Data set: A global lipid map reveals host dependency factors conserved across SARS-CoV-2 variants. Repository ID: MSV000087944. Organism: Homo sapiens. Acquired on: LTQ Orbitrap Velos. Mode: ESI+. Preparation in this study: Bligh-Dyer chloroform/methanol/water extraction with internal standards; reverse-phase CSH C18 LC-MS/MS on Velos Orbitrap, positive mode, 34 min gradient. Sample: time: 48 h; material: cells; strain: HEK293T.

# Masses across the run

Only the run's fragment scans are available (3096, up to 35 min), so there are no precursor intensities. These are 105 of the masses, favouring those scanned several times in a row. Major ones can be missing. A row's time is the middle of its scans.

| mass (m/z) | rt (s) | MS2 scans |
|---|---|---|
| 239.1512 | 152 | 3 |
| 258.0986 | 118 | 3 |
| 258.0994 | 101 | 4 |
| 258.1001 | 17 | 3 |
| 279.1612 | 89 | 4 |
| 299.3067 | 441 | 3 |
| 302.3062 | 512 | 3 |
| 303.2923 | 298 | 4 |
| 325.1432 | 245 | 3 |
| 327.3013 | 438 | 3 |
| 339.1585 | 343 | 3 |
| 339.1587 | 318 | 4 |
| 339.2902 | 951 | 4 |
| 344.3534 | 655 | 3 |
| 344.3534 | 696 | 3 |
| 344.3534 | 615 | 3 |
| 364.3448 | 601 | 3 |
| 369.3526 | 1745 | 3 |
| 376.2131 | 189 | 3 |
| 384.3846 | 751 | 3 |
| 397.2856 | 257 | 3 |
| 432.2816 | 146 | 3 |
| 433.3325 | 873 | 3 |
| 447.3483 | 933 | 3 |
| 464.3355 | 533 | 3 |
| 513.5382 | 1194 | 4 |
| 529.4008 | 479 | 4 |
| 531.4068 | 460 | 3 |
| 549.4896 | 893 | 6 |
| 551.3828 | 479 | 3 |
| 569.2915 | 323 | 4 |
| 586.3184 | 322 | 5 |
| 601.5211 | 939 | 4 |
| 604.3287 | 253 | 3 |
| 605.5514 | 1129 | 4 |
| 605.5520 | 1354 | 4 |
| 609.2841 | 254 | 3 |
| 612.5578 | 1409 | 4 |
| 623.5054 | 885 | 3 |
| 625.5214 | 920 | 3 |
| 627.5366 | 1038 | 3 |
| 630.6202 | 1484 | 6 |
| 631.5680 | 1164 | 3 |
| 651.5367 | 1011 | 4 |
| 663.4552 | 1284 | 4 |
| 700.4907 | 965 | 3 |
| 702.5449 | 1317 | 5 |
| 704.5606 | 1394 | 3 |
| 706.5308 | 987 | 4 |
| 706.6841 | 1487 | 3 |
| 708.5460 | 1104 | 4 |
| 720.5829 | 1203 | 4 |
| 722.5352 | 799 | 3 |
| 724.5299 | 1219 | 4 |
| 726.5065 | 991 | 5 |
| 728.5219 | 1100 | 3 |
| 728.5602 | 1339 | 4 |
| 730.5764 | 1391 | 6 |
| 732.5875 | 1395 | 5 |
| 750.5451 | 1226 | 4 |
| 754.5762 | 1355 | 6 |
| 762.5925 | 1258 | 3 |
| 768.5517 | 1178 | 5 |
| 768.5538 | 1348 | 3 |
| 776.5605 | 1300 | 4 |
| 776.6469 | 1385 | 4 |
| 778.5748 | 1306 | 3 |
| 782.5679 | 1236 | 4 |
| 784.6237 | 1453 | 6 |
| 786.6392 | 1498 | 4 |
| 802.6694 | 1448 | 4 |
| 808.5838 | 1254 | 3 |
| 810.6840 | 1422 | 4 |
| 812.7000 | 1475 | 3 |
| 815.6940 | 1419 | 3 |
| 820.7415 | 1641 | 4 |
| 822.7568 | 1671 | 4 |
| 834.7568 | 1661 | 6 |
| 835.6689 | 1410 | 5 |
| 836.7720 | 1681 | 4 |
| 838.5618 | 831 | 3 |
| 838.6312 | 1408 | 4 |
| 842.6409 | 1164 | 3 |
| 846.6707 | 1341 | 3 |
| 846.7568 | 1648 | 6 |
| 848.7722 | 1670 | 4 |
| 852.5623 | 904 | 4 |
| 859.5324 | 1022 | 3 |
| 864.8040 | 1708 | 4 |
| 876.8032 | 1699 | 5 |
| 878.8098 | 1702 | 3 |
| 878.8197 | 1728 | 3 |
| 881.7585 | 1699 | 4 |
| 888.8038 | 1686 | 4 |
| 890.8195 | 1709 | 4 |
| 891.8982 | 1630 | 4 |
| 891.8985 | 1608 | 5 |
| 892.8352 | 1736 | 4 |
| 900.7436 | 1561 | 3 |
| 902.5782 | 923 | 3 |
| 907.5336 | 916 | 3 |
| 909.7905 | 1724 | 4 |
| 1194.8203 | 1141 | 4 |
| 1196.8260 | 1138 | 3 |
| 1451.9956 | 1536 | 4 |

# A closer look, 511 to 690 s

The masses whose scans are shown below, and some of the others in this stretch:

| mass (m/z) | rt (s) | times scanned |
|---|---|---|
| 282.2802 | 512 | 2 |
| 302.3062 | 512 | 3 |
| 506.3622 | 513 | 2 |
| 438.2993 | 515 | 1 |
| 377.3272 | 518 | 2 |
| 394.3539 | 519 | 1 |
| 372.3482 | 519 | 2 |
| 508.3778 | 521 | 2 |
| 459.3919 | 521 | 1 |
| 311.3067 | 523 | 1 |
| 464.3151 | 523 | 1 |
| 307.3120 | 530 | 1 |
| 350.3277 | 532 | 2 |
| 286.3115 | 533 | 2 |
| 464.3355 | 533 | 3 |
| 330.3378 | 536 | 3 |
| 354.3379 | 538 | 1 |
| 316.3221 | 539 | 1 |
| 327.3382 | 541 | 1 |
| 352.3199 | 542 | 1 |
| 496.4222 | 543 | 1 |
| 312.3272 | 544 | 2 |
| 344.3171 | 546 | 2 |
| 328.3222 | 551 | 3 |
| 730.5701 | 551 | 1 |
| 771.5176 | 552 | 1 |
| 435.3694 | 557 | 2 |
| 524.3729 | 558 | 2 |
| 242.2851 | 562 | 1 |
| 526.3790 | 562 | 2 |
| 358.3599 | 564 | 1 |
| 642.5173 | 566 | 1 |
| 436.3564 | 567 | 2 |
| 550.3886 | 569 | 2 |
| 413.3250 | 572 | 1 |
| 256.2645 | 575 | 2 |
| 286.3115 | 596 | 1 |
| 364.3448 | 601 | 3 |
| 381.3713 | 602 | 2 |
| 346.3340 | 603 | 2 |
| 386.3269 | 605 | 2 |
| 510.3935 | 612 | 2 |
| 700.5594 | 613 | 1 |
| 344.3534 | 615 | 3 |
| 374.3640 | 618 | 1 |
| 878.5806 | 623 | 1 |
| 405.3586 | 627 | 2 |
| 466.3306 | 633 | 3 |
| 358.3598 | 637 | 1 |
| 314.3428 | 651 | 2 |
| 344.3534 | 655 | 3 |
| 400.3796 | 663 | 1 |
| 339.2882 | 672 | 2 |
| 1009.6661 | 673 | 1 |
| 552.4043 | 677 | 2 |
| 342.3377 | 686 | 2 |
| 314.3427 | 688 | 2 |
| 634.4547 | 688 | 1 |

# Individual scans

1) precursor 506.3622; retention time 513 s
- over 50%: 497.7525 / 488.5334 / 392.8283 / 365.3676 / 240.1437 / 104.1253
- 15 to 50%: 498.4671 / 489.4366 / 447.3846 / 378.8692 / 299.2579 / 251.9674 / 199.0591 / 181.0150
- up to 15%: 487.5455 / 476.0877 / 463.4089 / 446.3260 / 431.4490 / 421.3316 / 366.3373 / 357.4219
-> Best ion formula, uncertain: C26H53NO6P+. Much of the strong signal is not assigned to this ion.

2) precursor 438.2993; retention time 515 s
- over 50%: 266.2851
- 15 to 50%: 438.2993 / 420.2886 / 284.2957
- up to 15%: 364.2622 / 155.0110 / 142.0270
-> C21H44NO6P, seen as [M+H]+: LPE O-16:1. Compound class: ether lysophosphatidylethanolamine.
Peaks: m/z 438.2993 C21H45NO6P+ (precursor); m/z 420.2886 C21H43NO5P+ (loss of H2O); m/z 364.2622 C18H39NO4P+ (loss of C3H6O2); m/z 284.2957 C18H38NO+; m/z 266.2851 C18H36N+; m/z 155.0110 C3H8O5P+; m/z 142.0270 C2H9NO4P+

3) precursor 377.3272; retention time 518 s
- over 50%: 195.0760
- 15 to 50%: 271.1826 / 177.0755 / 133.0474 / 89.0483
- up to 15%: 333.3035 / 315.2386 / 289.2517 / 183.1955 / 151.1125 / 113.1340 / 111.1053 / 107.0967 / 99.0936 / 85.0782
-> Composition C21H45O5+; not identified further. This scan alone may not settle the call. Much of the strong signal is not assigned to this ion.

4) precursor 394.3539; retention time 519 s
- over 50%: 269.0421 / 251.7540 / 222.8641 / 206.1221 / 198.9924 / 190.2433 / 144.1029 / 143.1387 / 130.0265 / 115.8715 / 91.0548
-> Best ion formula, uncertain: C21H48NO5+. This scan alone may not settle the call.

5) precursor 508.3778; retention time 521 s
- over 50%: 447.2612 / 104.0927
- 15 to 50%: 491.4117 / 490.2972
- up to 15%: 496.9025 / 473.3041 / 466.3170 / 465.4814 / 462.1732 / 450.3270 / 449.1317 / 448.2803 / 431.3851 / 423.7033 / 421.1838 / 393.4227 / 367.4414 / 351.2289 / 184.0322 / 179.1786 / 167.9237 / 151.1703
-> Best ion formula, uncertain: C26H55NO6P+. This scan alone may not settle the call. Much of the strong signal is not assigned to this ion.

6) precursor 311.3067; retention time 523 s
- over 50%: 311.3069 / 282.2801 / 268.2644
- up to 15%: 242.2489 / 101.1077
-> Likely formula C19H38N2O ([M+H]+, ion C19H39N2O+). Confidence 0.85.
Peaks: m/z 311.3069 C19H39N2O+ (precursor); m/z 282.2801 C18H36NO+ (loss of CH3N); m/z 268.2644 C17H34NO+ (loss of C2H5N); m/z 242.2489 C15H32NO+ (loss of C4H7N); m/z 101.1077 C5H13N2+

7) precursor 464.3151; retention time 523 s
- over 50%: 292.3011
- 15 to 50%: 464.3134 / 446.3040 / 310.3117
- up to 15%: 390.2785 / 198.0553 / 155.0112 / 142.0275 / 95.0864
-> Lipid LPE O-18:2 (C23H46NO6P, [M+H]+); chains and positions are not fixed. Confidence 0.94.
Peaks: m/z 464.3134 C23H47NO6P+ (precursor); m/z 446.3040 C23H45NO5P+ (loss of H2O); m/z 390.2785 C20H41NO4P+ (loss of C3H6O2); m/z 310.3117 C20H40NO+; m/z 292.3011 C20H38N+; m/z 155.0112 C3H8O5P+

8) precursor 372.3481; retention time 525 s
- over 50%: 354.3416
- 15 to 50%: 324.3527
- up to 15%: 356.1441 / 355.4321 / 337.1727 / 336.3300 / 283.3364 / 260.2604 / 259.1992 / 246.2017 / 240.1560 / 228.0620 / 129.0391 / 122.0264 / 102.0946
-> Composition C22H46NO3+; not identified further.

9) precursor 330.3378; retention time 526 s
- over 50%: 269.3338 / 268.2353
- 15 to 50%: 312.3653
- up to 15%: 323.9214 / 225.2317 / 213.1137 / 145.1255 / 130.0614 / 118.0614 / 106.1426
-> Best ion formula, uncertain: C20H44NO2+. Much of the strong signal is not assigned to this ion.

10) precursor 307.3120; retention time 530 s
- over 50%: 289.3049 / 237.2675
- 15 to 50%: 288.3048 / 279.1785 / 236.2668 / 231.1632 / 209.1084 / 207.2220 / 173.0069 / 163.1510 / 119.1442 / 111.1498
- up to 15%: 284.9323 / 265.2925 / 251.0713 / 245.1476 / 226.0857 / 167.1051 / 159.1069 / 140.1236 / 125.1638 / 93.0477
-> Best ion formula, uncertain: C20H39N2+. This scan alone may not settle the call. Much of the strong signal is not assigned to this ion.

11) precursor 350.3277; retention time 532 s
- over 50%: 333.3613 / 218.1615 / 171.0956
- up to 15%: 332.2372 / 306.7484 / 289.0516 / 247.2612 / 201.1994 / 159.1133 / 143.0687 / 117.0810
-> Best ion formula, uncertain: C19H44NO4+. This ion alone may not settle the call. Much of the strong signal is not assigned to this ion.

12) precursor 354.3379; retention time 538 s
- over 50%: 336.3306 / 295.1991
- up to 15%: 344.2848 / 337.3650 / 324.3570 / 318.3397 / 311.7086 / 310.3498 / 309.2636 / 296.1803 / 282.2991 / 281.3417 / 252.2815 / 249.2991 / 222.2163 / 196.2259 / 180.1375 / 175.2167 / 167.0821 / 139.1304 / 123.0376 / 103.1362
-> Best ion formula, uncertain: C22H44NO2+. This scan alone may not settle the call.

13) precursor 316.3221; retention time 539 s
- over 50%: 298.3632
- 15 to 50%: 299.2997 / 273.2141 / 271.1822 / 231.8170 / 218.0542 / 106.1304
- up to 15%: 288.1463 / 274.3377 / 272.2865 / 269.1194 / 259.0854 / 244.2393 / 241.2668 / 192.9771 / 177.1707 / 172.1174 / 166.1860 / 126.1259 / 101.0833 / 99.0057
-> Best ion formula, uncertain: C19H42NO2+. This scan alone may not settle the call. Much of the strong signal is not assigned to this ion.

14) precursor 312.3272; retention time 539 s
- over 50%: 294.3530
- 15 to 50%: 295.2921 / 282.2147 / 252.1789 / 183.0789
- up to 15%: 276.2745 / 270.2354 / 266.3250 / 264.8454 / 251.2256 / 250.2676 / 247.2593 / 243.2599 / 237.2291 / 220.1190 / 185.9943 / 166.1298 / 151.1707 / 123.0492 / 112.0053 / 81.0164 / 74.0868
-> Best ion formula, uncertain: C20H42NO+. This scan alone may not settle the call. Much of the strong signal is not assigned to this ion.

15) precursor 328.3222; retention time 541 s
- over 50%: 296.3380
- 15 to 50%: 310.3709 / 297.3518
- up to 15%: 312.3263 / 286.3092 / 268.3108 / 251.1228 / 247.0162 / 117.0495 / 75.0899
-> Composition C20H42NO2+; not identified further. This scan alone may not settle the call. Much of the strong signal is not assigned to this ion.

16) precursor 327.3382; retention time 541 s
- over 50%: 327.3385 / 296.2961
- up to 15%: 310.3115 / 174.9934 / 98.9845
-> Likely formula C20H42N2O ([M+H]+, ion C20H43N2O+). Confidence 0.99.
Candidates for C20H42N2O [M+H]+, with the chance of each: N-[3-(methylamino)propyl]hexadecanamide, CCCCCCCCCCCCCCCC(=O)NCCCNC, p=0.29; something else, p=0.71
Peaks: m/z 327.3385 C20H43N2O+ (precursor); m/z 310.3115 C20H40NO+ (loss of NH3); m/z 296.2961 C19H38NO+ (loss of CH5N)

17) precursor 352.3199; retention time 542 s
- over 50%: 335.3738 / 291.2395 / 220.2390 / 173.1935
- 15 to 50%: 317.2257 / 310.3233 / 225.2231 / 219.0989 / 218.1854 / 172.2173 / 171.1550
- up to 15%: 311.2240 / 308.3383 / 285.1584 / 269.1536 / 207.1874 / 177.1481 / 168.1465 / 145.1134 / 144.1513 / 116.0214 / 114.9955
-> Best ion formula, uncertain: C20H43NNaO2+. This ion alone may not settle the call. Much of the strong signal is not assigned to this ion.

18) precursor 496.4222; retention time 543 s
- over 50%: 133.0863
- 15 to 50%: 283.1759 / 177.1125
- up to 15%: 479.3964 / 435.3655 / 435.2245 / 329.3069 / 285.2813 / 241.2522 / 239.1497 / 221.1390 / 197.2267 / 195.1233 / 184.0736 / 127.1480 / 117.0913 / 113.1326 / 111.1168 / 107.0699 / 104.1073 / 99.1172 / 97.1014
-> [M+NH4]+ of C26H54O7; a weak lead is 3,6,9,12,15,18-Hexaoxadotriacontan-1-ol, CCCCCCCCCCCCCCOCCOCCOCCOCCOCCOCCO or something close to it. Confidence 0.50. Likely class: Organooxygen compounds.
Candidates for C26H54O7 [M+NH4]+, with the chance of each: 3,6,9,12,15,18-Hexaoxadotriacontan-1-ol, CCCCCCCCCCCCCCOCCOCCOCCOCCOCCOCCO, p=0.41; CCCCCCCCCCCCC(C)OCCOCCOCCOCCOCCOCCO (in silico), p=0.07; something else, p=0.52
Peaks: m/z 479.3964 C26H55O7+ (loss of NH3); m/z 283.1759 C12H27O7+; m/z 239.1497 C10H23O6+; m/z 195.1233 C8H19O5+; m/z 117.0913 C6H13O2+; m/z 99.1172 C7H15+; m/z 97.1014 C7H13+

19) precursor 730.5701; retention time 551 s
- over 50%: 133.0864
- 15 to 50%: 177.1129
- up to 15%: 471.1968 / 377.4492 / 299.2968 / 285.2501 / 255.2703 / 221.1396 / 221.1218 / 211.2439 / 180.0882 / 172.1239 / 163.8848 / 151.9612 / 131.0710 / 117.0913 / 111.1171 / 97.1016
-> Likely formula C37H76O12 ([M+NH4]+, ion C37H80NO12+). Confidence 0.91. Likely class: Organooxygen compounds.
Candidates for C37H76O12 [M+NH4]+, with the chance of each: CCCCCCCCCCCCCCCOCCOCCOCCOCCOCCOCCOCCOCCOCCOCCOCCO, p=0.51; something else, p=0.49
Peaks: m/z 221.1396 C10H21O5+; m/z 177.1129 C8H17O4+; m/z 133.0864 C6H13O3+; m/z 131.0710 C6H11O3+; m/z 117.0913 C6H13O2+; m/z 111.1171 C8H15+; m/z 97.1016 C7H13+

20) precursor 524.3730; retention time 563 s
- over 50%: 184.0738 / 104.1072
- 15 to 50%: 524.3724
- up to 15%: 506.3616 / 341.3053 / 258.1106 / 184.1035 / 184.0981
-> lysophosphatidylcholine; LPC 18:0; C26H54NO7P; [M+H]+.
Peaks: m/z 524.3724 C26H55NO7P+ (precursor); m/z 506.3616 C26H53NO6P+ (loss of H2O); m/z 184.0738 C5H15NO4P+; m/z 104.1072 C5H14NO+

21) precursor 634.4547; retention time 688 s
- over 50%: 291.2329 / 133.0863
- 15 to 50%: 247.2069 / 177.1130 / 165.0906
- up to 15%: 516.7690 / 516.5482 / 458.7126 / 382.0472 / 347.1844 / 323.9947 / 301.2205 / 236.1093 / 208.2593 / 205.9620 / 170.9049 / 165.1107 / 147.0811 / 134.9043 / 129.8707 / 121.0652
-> Low-mass fragments fit 133.0863 C6H13O3+, 121.0652 C8H9O+.

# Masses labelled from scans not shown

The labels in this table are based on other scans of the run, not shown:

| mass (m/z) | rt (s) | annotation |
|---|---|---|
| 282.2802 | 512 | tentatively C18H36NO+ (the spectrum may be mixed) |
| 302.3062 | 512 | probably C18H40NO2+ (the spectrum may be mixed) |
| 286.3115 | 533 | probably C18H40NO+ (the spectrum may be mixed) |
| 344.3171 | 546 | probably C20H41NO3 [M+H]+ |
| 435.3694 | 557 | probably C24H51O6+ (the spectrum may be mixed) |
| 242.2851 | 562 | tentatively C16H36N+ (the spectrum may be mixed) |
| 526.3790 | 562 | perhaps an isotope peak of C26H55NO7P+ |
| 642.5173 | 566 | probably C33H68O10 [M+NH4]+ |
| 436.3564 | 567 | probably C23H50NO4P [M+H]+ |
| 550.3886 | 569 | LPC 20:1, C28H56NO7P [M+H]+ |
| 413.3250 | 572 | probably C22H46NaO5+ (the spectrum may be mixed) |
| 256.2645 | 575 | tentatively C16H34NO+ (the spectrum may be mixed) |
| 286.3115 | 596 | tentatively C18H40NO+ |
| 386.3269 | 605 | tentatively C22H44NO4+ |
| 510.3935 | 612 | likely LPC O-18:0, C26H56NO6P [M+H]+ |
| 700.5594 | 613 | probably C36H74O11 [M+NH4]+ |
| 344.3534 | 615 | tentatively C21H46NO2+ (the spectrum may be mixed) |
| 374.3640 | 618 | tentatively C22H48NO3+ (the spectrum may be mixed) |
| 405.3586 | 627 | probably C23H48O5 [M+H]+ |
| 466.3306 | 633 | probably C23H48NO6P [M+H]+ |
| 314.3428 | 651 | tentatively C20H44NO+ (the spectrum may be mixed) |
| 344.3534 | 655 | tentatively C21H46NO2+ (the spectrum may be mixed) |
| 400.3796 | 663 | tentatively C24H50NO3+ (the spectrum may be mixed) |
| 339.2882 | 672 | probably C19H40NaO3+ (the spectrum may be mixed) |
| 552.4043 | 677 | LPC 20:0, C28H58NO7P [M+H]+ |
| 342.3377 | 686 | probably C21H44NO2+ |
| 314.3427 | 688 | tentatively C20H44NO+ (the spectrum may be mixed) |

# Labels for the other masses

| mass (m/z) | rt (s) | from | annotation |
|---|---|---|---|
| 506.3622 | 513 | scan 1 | tentatively C26H53NO6P+ (the spectrum may be mixed) |
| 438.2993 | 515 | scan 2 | putatively LPE O-16:1, C21H44NO6P [M+H]+ |
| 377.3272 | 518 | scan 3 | probably C21H45O5+ (the spectrum may be mixed) |
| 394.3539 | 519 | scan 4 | tentatively C21H48NO5+ |
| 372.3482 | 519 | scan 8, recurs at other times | probably C22H46NO3+ (perhaps background, or a peak's tail) |
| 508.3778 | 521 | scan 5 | tentatively C26H55NO6P+ (the spectrum may be mixed) |
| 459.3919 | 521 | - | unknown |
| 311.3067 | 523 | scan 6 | probably C19H38N2O [M+H]+ |
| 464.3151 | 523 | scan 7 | LPE O-18:2, C23H46NO6P [M+H]+ |
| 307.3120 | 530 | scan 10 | tentatively C20H39N2+ (the spectrum may be mixed) |
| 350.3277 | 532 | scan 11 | tentatively C19H44NO4+ (the spectrum may be mixed) |
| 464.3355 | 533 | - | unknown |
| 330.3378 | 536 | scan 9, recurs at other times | tentatively C20H44NO2+ (the spectrum may be mixed) (perhaps background, or a peak's tail) |
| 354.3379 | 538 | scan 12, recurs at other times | tentatively C22H44NO2+ (perhaps background, or a peak's tail) |
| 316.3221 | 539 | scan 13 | tentatively C19H42NO2+ (the spectrum may be mixed) |
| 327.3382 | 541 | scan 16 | probably C20H42N2O [M+H]+ |
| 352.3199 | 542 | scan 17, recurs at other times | tentatively C20H43NNaO2+ (the spectrum may be mixed) (perhaps background, or a peak's tail) |
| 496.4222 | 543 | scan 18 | tentatively 3,6,9,12,15,18-Hexaoxadotriacontan-1-ol or an isomer, C26H54O7 [M+NH4]+, usually a lab contaminant |
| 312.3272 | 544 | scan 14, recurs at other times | tentatively C20H42NO+ (the spectrum may be mixed) (perhaps background, or a peak's tail) |
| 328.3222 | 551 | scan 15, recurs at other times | probably C20H42NO2+ (the spectrum may be mixed) (perhaps background, or a peak's tail) |
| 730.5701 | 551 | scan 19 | probably C37H76O12 [M+NH4]+ |
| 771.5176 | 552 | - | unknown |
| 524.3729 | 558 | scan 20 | LPC 18:0, C26H54NO7P [M+H]+ |
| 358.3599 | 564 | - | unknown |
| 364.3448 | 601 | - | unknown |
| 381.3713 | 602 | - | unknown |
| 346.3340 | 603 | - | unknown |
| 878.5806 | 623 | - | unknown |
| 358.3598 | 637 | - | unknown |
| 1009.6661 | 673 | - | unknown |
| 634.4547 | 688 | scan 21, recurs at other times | unknown (perhaps background, or a peak's tail) |